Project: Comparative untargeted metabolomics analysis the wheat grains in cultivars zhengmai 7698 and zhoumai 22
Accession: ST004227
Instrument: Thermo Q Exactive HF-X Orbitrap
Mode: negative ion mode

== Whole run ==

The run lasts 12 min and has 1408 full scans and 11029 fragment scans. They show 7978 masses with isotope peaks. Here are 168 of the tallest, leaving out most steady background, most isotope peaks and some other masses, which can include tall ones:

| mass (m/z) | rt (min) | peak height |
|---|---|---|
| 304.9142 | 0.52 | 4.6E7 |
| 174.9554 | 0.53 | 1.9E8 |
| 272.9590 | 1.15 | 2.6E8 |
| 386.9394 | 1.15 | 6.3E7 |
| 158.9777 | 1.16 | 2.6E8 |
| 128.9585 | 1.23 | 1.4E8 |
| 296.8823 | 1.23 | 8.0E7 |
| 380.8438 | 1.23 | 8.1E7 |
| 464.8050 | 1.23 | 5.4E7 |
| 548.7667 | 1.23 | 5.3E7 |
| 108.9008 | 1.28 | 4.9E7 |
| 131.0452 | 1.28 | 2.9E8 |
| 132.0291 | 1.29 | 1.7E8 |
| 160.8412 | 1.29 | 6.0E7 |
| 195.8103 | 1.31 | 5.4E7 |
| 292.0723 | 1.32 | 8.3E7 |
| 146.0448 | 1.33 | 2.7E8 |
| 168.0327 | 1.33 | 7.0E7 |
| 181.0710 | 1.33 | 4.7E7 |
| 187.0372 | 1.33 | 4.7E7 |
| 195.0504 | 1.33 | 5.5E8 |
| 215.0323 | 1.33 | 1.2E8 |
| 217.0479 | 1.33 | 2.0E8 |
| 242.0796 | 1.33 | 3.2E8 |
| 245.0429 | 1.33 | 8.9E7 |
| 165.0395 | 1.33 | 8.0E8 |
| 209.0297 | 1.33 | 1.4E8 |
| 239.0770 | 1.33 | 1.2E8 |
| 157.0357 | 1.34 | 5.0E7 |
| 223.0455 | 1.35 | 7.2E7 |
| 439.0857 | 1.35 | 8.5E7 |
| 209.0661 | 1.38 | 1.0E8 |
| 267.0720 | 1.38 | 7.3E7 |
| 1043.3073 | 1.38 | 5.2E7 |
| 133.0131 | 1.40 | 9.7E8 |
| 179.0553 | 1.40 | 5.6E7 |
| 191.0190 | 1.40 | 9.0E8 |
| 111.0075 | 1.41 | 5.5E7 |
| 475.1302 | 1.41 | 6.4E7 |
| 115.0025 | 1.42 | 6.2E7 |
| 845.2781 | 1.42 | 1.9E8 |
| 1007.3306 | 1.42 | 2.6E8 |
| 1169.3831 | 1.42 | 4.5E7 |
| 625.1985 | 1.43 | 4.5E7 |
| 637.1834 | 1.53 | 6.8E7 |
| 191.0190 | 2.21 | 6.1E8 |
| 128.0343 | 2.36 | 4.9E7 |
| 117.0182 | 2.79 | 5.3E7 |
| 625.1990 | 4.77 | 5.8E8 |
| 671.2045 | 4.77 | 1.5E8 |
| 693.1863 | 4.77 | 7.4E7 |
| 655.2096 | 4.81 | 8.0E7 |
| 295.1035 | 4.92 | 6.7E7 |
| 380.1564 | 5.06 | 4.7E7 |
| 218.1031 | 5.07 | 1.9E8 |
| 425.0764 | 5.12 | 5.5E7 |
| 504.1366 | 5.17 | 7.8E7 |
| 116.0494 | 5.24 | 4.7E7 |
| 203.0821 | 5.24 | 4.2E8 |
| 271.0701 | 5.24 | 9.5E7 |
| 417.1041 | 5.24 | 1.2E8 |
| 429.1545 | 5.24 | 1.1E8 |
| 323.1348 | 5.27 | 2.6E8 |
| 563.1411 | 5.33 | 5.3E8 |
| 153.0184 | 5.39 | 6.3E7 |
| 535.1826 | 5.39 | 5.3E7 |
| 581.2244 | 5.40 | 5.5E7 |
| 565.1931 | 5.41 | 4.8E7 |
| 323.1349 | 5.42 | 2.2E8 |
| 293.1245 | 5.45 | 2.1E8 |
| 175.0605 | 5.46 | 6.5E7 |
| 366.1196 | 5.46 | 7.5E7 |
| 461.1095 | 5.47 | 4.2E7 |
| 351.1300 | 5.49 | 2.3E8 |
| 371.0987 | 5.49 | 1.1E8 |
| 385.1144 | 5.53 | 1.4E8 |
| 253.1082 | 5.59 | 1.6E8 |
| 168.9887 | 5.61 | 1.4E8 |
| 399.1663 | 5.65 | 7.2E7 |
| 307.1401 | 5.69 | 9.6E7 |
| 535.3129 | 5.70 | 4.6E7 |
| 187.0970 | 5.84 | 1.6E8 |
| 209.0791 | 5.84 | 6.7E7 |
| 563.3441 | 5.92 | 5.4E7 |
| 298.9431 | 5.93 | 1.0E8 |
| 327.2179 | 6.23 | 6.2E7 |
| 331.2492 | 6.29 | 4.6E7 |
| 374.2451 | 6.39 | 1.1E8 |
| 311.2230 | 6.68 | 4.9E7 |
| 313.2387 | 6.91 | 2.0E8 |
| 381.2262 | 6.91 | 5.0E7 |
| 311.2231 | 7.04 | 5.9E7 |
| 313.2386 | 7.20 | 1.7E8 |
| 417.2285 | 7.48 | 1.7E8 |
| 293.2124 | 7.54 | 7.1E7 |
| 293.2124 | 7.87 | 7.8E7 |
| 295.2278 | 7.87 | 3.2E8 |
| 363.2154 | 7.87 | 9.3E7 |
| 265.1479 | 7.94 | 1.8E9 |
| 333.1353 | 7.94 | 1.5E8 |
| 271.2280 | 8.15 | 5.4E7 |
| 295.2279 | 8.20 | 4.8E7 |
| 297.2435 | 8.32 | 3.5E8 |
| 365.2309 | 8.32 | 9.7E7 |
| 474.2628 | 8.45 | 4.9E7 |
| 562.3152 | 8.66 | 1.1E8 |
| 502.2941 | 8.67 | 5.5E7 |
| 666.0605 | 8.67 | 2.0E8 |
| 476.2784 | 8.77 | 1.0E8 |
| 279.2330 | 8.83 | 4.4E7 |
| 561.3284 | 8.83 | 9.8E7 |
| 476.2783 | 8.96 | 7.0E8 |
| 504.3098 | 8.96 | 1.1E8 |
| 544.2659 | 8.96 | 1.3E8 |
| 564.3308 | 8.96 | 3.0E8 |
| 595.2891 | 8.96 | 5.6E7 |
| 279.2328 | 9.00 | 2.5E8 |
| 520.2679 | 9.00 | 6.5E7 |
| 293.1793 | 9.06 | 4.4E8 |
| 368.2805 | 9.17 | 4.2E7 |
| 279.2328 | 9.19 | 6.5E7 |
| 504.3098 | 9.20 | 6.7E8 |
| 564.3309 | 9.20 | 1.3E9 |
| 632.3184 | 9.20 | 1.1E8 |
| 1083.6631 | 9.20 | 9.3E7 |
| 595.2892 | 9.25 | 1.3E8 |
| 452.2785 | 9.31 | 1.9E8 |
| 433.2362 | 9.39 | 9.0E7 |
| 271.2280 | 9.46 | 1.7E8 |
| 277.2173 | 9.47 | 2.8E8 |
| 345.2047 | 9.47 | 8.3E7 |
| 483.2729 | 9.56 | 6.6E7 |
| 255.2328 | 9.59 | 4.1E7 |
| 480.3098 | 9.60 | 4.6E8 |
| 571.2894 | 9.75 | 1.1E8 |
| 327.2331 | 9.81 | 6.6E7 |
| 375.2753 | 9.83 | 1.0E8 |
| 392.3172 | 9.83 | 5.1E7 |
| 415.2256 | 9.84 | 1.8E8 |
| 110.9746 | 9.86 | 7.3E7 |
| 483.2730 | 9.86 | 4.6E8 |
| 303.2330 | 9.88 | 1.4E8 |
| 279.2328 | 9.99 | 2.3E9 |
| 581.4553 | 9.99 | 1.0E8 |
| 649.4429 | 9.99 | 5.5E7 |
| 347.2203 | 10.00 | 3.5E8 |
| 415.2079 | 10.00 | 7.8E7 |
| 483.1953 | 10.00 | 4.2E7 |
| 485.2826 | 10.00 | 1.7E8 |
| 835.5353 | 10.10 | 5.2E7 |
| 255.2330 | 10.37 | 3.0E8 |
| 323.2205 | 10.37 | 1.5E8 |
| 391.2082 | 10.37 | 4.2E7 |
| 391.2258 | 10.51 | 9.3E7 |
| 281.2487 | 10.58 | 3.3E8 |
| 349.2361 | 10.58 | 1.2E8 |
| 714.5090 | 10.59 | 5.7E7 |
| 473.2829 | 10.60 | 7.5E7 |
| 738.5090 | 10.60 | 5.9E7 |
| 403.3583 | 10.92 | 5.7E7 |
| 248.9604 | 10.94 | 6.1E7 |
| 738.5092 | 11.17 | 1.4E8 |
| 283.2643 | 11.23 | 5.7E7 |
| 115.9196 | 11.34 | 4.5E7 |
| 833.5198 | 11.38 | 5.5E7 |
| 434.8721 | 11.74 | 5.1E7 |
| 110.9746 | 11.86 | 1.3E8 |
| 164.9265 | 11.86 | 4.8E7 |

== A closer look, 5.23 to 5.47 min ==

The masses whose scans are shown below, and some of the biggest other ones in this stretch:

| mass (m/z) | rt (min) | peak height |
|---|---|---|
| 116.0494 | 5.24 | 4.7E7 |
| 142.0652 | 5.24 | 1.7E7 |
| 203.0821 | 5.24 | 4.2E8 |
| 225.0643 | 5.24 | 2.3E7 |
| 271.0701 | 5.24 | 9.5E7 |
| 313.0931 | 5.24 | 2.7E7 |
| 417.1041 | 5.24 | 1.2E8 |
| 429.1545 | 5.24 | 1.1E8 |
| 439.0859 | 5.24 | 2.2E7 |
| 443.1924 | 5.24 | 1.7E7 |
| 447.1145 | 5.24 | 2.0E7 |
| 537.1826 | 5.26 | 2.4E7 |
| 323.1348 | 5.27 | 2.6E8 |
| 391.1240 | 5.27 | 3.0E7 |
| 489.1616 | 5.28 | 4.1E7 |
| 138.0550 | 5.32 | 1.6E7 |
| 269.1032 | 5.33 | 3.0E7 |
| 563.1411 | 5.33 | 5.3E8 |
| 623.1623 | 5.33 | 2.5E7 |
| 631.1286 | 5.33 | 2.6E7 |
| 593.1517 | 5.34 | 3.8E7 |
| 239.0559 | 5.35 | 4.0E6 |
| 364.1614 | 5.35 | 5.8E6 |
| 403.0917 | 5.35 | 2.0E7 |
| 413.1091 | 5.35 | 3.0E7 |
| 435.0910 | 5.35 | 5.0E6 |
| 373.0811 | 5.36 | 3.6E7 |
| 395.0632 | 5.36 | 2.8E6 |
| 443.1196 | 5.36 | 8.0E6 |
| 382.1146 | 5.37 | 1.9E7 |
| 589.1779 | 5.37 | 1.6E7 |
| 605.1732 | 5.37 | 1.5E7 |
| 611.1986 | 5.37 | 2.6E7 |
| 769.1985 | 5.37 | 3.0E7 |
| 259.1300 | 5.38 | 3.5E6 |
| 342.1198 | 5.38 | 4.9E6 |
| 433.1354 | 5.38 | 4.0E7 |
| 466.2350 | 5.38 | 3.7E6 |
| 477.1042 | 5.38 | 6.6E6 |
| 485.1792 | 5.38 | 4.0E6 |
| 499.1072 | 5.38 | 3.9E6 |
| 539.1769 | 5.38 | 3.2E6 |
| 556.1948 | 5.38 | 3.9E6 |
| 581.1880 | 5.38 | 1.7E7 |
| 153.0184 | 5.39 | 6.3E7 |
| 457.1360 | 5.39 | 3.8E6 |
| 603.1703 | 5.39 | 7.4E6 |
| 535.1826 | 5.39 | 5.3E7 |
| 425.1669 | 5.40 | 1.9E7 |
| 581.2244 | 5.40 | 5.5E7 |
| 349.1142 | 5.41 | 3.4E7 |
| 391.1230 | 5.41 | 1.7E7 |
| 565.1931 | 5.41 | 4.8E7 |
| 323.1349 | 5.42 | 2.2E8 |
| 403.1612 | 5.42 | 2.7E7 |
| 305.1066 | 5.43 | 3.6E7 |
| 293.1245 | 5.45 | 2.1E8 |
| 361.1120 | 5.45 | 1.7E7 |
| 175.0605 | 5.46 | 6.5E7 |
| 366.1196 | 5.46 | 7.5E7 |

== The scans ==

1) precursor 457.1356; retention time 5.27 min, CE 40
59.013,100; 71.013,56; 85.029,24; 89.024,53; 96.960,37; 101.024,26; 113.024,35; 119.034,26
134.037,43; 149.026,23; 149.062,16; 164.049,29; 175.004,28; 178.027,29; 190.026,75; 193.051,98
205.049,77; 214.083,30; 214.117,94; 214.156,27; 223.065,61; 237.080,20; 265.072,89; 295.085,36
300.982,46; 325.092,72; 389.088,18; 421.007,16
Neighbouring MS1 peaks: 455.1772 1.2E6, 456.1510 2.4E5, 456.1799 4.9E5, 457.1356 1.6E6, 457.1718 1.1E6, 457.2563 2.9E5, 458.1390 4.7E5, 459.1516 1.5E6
Ion formula probably C20H25O12-. This ion alone may not settle the call.

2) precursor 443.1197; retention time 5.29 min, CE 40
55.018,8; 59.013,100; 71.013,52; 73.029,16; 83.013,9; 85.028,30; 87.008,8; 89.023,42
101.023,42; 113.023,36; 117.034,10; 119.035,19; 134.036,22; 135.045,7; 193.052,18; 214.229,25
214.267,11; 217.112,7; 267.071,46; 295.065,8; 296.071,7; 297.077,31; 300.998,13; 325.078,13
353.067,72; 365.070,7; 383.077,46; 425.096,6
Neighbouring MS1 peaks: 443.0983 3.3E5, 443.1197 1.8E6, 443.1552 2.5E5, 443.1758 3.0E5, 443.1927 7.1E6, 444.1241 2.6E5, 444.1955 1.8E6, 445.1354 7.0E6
Ion formula C19H23O12-; adduct and structure open. A better scan would help confirm this. Confidence 0.98. The spectrum may be mixed.
Peak assignments:
  365.070 C13H17O12- loss of C6H6
  295.065 C10H15O10-
  267.071 C9H15O9-
  135.045 C8H7O2-
  134.036 C8H6O2-•
  119.035 C4H7O4-
  117.034 C8H5O-
  113.023 C5H5O3-
  101.023 C4H5O3-
  89.023 C3H5O3-
  87.008 C3H3O3-
  85.028 C4H5O2-
  83.013 C4H3O2-
  73.029 C3H5O2-
  71.013 C3H3O2-
  59.013 C2H3O2-
  55.018 C3H3O-

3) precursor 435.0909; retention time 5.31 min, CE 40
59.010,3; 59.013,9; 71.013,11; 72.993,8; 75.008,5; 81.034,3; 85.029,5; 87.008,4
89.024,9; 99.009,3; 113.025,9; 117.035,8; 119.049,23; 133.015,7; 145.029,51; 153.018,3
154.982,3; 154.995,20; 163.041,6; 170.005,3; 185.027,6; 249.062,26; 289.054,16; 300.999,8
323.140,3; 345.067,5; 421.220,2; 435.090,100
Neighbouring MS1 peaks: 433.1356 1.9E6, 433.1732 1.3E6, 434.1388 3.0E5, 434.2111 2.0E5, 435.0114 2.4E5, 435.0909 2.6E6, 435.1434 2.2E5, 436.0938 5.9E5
Ion formula C18H20NaO11-; adduct and structure open. This ion alone may not settle the call. Confidence 0.97.
Peak assignments:
  435.090 C18H20NaO11- (precursor)
  289.054 C11H13O9-
  154.995 C4H4NaO5-
  153.018 C7H5O4-
  145.029 C9H5O2-
  119.049 C8H7O-
  117.035 C8H5O-
  99.009 C4H3O3-
  89.024 C3H5O3-
  87.008 C3H3O3-
  85.029 C4H5O2-
  81.034 C5H5O-
  75.008 C2H3O3-
  72.993 C2HO3-
  71.013 C3H3O2-
  59.013 C2H3O2-

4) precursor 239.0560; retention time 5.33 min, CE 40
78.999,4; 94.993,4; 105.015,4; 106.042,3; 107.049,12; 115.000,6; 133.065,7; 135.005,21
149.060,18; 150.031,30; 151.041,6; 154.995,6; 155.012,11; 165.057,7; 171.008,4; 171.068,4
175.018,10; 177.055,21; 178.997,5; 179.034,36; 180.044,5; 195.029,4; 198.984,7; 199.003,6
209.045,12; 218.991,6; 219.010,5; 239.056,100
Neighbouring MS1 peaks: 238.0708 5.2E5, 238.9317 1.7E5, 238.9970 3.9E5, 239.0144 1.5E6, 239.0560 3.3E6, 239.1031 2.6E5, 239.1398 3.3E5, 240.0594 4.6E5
Ion formula C11H11O6-; adduct and structure open. Confidence 1.00.
Peak assignments:
  239.056 C11H11O6- (precursor)
  209.045 C10H9O5- loss of CH2O
  195.029 C9H7O5- loss of C2H4O
  179.034 C9H7O4- loss of C2H4O2
  177.055 C10H9O3- loss of CH2O3
  150.031 C8H6O3-•
  149.060 C9H9O2- loss of C2H2O4
  133.065 C9H9O-
  107.049 C7H7O-

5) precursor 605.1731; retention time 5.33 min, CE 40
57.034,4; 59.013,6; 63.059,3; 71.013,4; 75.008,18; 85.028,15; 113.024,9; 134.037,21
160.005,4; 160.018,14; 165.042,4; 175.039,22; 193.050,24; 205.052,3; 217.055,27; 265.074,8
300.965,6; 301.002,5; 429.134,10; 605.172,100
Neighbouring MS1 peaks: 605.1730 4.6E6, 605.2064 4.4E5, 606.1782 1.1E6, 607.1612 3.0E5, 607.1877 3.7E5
No confident formula. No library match.

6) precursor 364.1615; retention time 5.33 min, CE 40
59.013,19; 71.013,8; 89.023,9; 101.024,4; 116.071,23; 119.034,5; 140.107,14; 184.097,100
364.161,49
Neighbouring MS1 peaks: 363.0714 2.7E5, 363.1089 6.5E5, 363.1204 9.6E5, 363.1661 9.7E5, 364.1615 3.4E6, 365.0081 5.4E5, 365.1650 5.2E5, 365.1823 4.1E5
Ion C15H26NO9-, likely [M-H]- of C15H27NO9; structure open. Confidence 0.99.
Peak assignments:
  364.161 C15H26NO9- (precursor)
  184.097 C9H14NO3-
  140.107 C8H14NO-
  119.034 C4H7O4-
  116.071 C5H10NO2-
  101.024 C4H5O3-
  89.023 C3H5O3-
  71.013 C3H3O2-
  59.013 C2H3O2-

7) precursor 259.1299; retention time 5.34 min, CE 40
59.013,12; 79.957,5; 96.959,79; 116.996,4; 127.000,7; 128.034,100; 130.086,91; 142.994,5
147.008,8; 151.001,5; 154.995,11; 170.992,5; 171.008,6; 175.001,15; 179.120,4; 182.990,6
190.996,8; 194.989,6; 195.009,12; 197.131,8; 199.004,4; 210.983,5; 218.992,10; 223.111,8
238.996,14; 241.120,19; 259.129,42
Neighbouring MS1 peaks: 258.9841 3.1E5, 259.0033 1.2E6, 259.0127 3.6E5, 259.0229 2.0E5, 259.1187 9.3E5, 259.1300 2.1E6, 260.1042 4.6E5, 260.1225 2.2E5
Ion formula C11H19N2O5-; adduct and structure open. Confidence 1.00. Class: Carboxylic acids and derivatives.
Peak assignments:
  259.129 C11H19N2O5- (precursor)
  130.086 C6H12NO2-
  128.034 C5H6NO3-
  59.013 C2H3O2-

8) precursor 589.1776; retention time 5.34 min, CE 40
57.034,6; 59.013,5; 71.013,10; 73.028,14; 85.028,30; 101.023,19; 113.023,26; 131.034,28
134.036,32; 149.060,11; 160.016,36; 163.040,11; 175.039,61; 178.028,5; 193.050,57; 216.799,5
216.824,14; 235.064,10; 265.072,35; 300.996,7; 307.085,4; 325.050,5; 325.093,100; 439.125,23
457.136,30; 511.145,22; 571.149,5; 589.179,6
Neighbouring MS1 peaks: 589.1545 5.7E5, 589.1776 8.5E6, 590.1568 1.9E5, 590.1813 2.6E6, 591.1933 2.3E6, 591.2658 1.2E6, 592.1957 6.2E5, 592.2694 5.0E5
Ion C25H33O16-, likely [M-H]- of C25H34O16; structure open. Confidence 0.97.
Peak assignments:
  589.179 C25H33O16- (precursor)
  307.085 C8H19O12-
  193.050 C10H9O4-
  175.039 C10H7O3-
  163.040 C9H7O3-
  149.060 C9H9O2-
  134.036 C8H6O2-•
  131.034 C5H7O4-
  113.023 C5H5O3-
  101.023 C4H5O3-
  85.028 C4H5O2-
  73.028 C3H5O2-
  71.013 C3H3O2-
  59.013 C2H3O2-
  57.034 C3H5O-

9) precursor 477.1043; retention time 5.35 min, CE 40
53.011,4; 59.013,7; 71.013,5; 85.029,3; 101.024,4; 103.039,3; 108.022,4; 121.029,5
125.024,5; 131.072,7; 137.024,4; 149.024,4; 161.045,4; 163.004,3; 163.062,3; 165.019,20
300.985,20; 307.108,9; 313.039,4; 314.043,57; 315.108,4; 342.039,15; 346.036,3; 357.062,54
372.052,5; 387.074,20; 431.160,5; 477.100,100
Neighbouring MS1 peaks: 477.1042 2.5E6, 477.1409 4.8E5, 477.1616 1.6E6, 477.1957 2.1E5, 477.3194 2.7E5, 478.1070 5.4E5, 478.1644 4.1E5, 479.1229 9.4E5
Ion formula C22H21O12-; adduct and structure open. The spectrum may be mixed.

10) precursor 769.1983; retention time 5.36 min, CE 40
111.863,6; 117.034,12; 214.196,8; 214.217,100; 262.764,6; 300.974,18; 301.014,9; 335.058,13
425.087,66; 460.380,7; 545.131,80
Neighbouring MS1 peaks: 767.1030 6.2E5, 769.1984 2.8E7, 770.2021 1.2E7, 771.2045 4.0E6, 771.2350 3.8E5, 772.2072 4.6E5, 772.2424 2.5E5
Ion formula probably C37H37O18-.

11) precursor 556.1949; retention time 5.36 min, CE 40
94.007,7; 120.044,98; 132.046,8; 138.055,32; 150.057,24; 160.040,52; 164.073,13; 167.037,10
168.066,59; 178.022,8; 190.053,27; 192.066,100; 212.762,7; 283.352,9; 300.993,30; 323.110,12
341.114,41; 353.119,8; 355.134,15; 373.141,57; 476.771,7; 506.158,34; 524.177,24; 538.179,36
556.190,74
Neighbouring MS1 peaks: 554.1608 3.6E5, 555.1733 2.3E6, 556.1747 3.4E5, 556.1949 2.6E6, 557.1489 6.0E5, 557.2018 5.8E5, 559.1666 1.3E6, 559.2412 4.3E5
No confident formula. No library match.

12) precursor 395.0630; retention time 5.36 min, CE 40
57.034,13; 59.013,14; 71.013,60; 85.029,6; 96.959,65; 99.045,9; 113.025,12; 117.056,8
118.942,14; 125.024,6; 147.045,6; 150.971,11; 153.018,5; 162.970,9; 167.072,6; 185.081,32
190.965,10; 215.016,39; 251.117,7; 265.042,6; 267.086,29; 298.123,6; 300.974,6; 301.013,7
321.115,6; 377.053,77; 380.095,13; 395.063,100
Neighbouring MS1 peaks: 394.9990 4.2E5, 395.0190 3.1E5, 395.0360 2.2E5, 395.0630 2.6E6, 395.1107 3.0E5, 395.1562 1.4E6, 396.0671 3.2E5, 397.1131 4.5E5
No confident formula. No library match. The spectrum may be mixed.

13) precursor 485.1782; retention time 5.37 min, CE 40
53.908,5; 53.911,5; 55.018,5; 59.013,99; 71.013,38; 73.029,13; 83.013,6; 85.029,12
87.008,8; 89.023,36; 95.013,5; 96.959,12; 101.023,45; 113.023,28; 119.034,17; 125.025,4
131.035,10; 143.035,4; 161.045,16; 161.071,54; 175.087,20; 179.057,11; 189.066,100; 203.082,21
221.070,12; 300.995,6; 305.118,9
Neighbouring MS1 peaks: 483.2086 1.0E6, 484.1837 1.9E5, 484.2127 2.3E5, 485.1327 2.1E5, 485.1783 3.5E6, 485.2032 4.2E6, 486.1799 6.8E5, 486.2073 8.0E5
Ion C21H29N2O11-, likely [M-H]- of C21H30N2O11; structure open. Confidence 0.93.
Peak assignments:
  305.118 C8H21N2O10-
  221.070 C14H9N2O-
  189.066 C10H9N2O2-
  179.057 C9H9NO3-•
  175.087 C10H11N2O-
  161.071 C9H9N2O-
  161.045 C6H9O5-
  143.035 C6H7O4-
  119.034 C4H7O4-
  113.023 C5H5O3-
  101.023 C4H5O3-
  95.013 C5H3O2-
  89.023 C3H5O3-
  87.008 C3H3O3-
  85.029 C4H5O2-
  83.013 C4H3O2-
  73.029 C3H5O2-
  71.013 C3H3O2-
  59.013 C2H3O2-
  55.018 C3H3O-

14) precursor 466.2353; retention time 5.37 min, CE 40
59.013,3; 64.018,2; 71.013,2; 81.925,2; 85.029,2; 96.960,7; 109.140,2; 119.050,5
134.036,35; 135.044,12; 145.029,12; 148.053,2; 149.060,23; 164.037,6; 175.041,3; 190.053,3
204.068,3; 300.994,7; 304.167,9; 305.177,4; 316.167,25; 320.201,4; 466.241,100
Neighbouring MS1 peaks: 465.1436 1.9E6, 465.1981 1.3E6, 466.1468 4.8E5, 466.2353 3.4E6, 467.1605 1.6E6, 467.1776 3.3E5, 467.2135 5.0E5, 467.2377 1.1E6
No confident formula. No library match.

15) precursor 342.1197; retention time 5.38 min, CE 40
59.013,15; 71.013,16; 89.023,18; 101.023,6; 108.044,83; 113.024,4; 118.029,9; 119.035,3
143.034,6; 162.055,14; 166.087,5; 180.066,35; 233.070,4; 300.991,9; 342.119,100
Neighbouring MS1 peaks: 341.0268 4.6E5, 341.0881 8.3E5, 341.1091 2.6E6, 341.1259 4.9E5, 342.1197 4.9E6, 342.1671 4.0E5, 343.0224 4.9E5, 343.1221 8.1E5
Mass differences fit C6H10O5 to 180.066, C6H12O6 to 162.055. No confident formula. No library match.

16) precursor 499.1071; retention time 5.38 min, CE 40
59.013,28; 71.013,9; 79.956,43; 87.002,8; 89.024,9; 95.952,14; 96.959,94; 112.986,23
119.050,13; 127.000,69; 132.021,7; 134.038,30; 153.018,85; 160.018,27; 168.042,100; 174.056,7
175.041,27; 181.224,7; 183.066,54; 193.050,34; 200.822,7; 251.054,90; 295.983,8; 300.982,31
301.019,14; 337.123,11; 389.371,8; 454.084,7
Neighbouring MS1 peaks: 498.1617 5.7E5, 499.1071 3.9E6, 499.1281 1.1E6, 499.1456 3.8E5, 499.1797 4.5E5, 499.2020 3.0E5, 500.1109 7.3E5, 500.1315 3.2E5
Ion formula C19H22F3O12-; adduct and structure open. This ion alone may not settle the call. Confidence 0.93.
Peak assignments:
  301.019 C8H10FO11-
  251.054 C12H11O6-
  193.050 C7H10FO5-
  175.041 C4H9F2O5-
  153.018 C7H5O4-
  127.000 C3H2F3O2-
  112.986 C2F3O2-
  89.024 C3H5O3-
  71.013 C3H3O2-
  59.013 C2H3O2-

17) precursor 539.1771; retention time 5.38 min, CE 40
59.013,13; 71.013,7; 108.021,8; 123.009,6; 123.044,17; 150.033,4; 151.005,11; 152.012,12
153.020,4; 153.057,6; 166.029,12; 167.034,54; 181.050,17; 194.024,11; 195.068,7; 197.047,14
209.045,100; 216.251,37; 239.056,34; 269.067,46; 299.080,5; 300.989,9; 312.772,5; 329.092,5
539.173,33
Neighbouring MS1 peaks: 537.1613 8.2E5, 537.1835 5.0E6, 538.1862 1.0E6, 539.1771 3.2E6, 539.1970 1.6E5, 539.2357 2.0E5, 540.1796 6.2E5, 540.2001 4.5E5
Ion C25H31O13-, likely [M-H]- of C25H32O13; structure open.

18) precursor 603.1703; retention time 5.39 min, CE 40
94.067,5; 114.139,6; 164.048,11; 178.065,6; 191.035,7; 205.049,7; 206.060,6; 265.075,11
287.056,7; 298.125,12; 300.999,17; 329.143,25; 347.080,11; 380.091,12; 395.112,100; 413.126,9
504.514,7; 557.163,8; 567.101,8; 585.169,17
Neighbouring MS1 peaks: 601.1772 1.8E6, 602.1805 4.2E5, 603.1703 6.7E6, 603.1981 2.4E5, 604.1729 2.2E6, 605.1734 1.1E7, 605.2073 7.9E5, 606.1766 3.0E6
Ion formula probably C27H32NaO14-. This ion alone may not settle the call. Confidence 0.60.
Peak assignments:
  395.112 C22H19O7-
  347.080 C10H19O13-
  329.143 C12H25O10-
  205.049 C11H9O4-

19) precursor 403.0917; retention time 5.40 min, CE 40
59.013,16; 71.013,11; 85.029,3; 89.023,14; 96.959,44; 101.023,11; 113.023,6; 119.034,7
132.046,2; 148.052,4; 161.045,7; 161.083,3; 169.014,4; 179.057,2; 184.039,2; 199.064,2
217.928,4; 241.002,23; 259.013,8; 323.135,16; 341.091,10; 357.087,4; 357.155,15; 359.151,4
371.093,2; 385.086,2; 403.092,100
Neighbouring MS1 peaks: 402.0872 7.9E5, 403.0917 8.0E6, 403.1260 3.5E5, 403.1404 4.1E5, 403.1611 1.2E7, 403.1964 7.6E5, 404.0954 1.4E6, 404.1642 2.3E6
No confident formula. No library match. The spectrum may be mixed.

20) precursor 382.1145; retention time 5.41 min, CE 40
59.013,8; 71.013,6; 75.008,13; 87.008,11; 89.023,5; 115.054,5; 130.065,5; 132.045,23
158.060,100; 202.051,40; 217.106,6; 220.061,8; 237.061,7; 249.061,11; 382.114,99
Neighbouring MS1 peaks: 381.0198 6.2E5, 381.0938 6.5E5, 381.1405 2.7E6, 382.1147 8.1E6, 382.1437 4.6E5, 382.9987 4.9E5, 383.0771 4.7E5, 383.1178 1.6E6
Ion C17H20NO9-, likely [M-H]- of C17H21NO9; structure open. Confidence 1.00.
Peak assignments:
  382.114 C17H20NO9- (precursor)
  202.051 C11H8NO3-
  158.060 C10H8NO-
  132.045 C8H6NO-
  130.065 C9H8N-
  115.054 C9H7-
  89.023 C3H5O3-
  87.008 C3H3O3-
  75.008 C2H3O3-
  71.013 C3H3O2-
  59.013 C2H3O2-
Structure candidates for C17H21NO9 [M-H]-, most likely first:
  O=C(O)C(Cc1c[nH]c2ccc(O)cc12)OC1OC(CO)C(O)C(O)C1O (in silico): 9%
  O=C(O)C(CC1C(=O)Nc2ccccc21)OC1OC(CO)C(O)C(O)C1O (in silico): 3%
  none of these: 88%

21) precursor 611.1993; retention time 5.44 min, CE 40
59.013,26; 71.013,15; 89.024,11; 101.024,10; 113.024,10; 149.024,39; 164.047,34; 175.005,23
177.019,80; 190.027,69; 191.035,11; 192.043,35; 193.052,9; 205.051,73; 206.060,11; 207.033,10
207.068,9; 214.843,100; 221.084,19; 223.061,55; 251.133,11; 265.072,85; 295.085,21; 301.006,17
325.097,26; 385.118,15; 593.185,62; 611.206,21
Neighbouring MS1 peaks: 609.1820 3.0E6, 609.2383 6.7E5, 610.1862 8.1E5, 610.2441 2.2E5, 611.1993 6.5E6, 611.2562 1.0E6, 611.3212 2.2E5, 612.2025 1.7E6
Ion formula probably C28H35O15-. This ion alone may not settle the call.

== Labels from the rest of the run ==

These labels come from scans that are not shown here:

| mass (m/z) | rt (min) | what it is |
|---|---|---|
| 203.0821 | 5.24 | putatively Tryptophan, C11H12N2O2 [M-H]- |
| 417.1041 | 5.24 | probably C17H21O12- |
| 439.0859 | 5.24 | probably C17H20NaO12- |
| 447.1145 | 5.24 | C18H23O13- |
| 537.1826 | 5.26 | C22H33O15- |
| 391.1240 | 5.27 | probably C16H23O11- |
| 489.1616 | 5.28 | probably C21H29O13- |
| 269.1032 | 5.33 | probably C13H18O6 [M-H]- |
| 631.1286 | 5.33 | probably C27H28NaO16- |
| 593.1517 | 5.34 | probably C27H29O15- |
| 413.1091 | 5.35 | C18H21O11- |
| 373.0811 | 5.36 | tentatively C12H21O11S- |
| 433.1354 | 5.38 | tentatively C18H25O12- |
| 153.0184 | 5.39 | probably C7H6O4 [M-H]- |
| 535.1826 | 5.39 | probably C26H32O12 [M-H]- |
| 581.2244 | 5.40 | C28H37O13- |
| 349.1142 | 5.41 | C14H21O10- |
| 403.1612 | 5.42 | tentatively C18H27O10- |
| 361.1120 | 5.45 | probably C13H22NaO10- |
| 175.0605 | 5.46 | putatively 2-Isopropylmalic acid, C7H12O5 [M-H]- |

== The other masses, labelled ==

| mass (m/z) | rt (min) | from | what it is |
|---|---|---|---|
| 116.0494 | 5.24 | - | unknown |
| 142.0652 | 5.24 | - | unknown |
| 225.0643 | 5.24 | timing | probably [M+Na-2H]- of the molecule that gives 203.0821 (putatively Tryptophan) |
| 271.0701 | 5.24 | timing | probably [M-H+HCOONa]- of the molecule that gives 203.0821 (putatively Tryptophan) |
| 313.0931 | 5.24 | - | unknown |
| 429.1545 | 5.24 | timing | probably [2M+Na-2H]- of the molecule that gives 203.0821 (putatively Tryptophan) |
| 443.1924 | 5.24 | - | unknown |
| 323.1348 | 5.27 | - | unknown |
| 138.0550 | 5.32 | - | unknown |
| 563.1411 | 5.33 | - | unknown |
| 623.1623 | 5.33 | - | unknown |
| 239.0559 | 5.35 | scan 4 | C11H11O6- |
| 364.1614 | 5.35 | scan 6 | probably C15H27NO9 [M-H]- |
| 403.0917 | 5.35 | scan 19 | unknown |
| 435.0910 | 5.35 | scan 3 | probably C18H20NaO11- |
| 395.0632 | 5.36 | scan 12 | unknown |
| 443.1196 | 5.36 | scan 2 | probably C19H23O12- (the spectrum may be mixed) |
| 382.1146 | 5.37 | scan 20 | probably C17H21NO9 [M-H]- |
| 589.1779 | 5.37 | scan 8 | probably C25H34O16 [M-H]- |
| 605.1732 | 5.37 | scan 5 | unknown |
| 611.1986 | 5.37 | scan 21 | tentatively C28H35O15- |
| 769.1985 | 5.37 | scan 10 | tentatively C37H37O18- |
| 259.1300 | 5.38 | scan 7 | C11H19N2O5- |
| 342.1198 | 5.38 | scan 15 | unknown |
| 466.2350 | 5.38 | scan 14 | unknown |
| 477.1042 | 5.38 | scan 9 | probably C22H21O12- (the spectrum may be mixed) |
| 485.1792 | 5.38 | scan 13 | probably C21H30N2O11 [M-H]- |
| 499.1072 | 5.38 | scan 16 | probably C19H22F3O12- |
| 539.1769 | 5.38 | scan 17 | probably C25H32O13 [M-H]- |
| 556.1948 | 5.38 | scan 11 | unknown |
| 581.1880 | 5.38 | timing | probably [M+HCOO]- of the molecule that gives 535.1826 (C26H32O12) |
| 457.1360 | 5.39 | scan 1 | tentatively C20H25O12- |
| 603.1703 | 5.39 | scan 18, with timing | probably [M-H+HCOONa]- of the molecule that gives 535.1826 (C26H32O12) |
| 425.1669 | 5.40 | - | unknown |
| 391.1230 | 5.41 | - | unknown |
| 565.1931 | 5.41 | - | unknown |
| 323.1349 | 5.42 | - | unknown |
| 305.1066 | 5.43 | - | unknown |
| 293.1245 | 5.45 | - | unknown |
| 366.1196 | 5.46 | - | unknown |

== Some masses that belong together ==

- At 5.24 min, 4 masses probably come from one molecule, putatively Tryptophan (C11H12N2O2): 203.0821 [M-H]-, 225.0643 [M+Na-2H]-, 271.0701 [M-H+HCOONa]- and 429.1545 [2M+Na-2H]-.
- At 5.39 min, 3 masses probably come from one molecule, C26H32O12: 535.1826 [M-H]-, 581.1880 [M+HCOO]- and 603.1703 [M-H+HCOONa]-.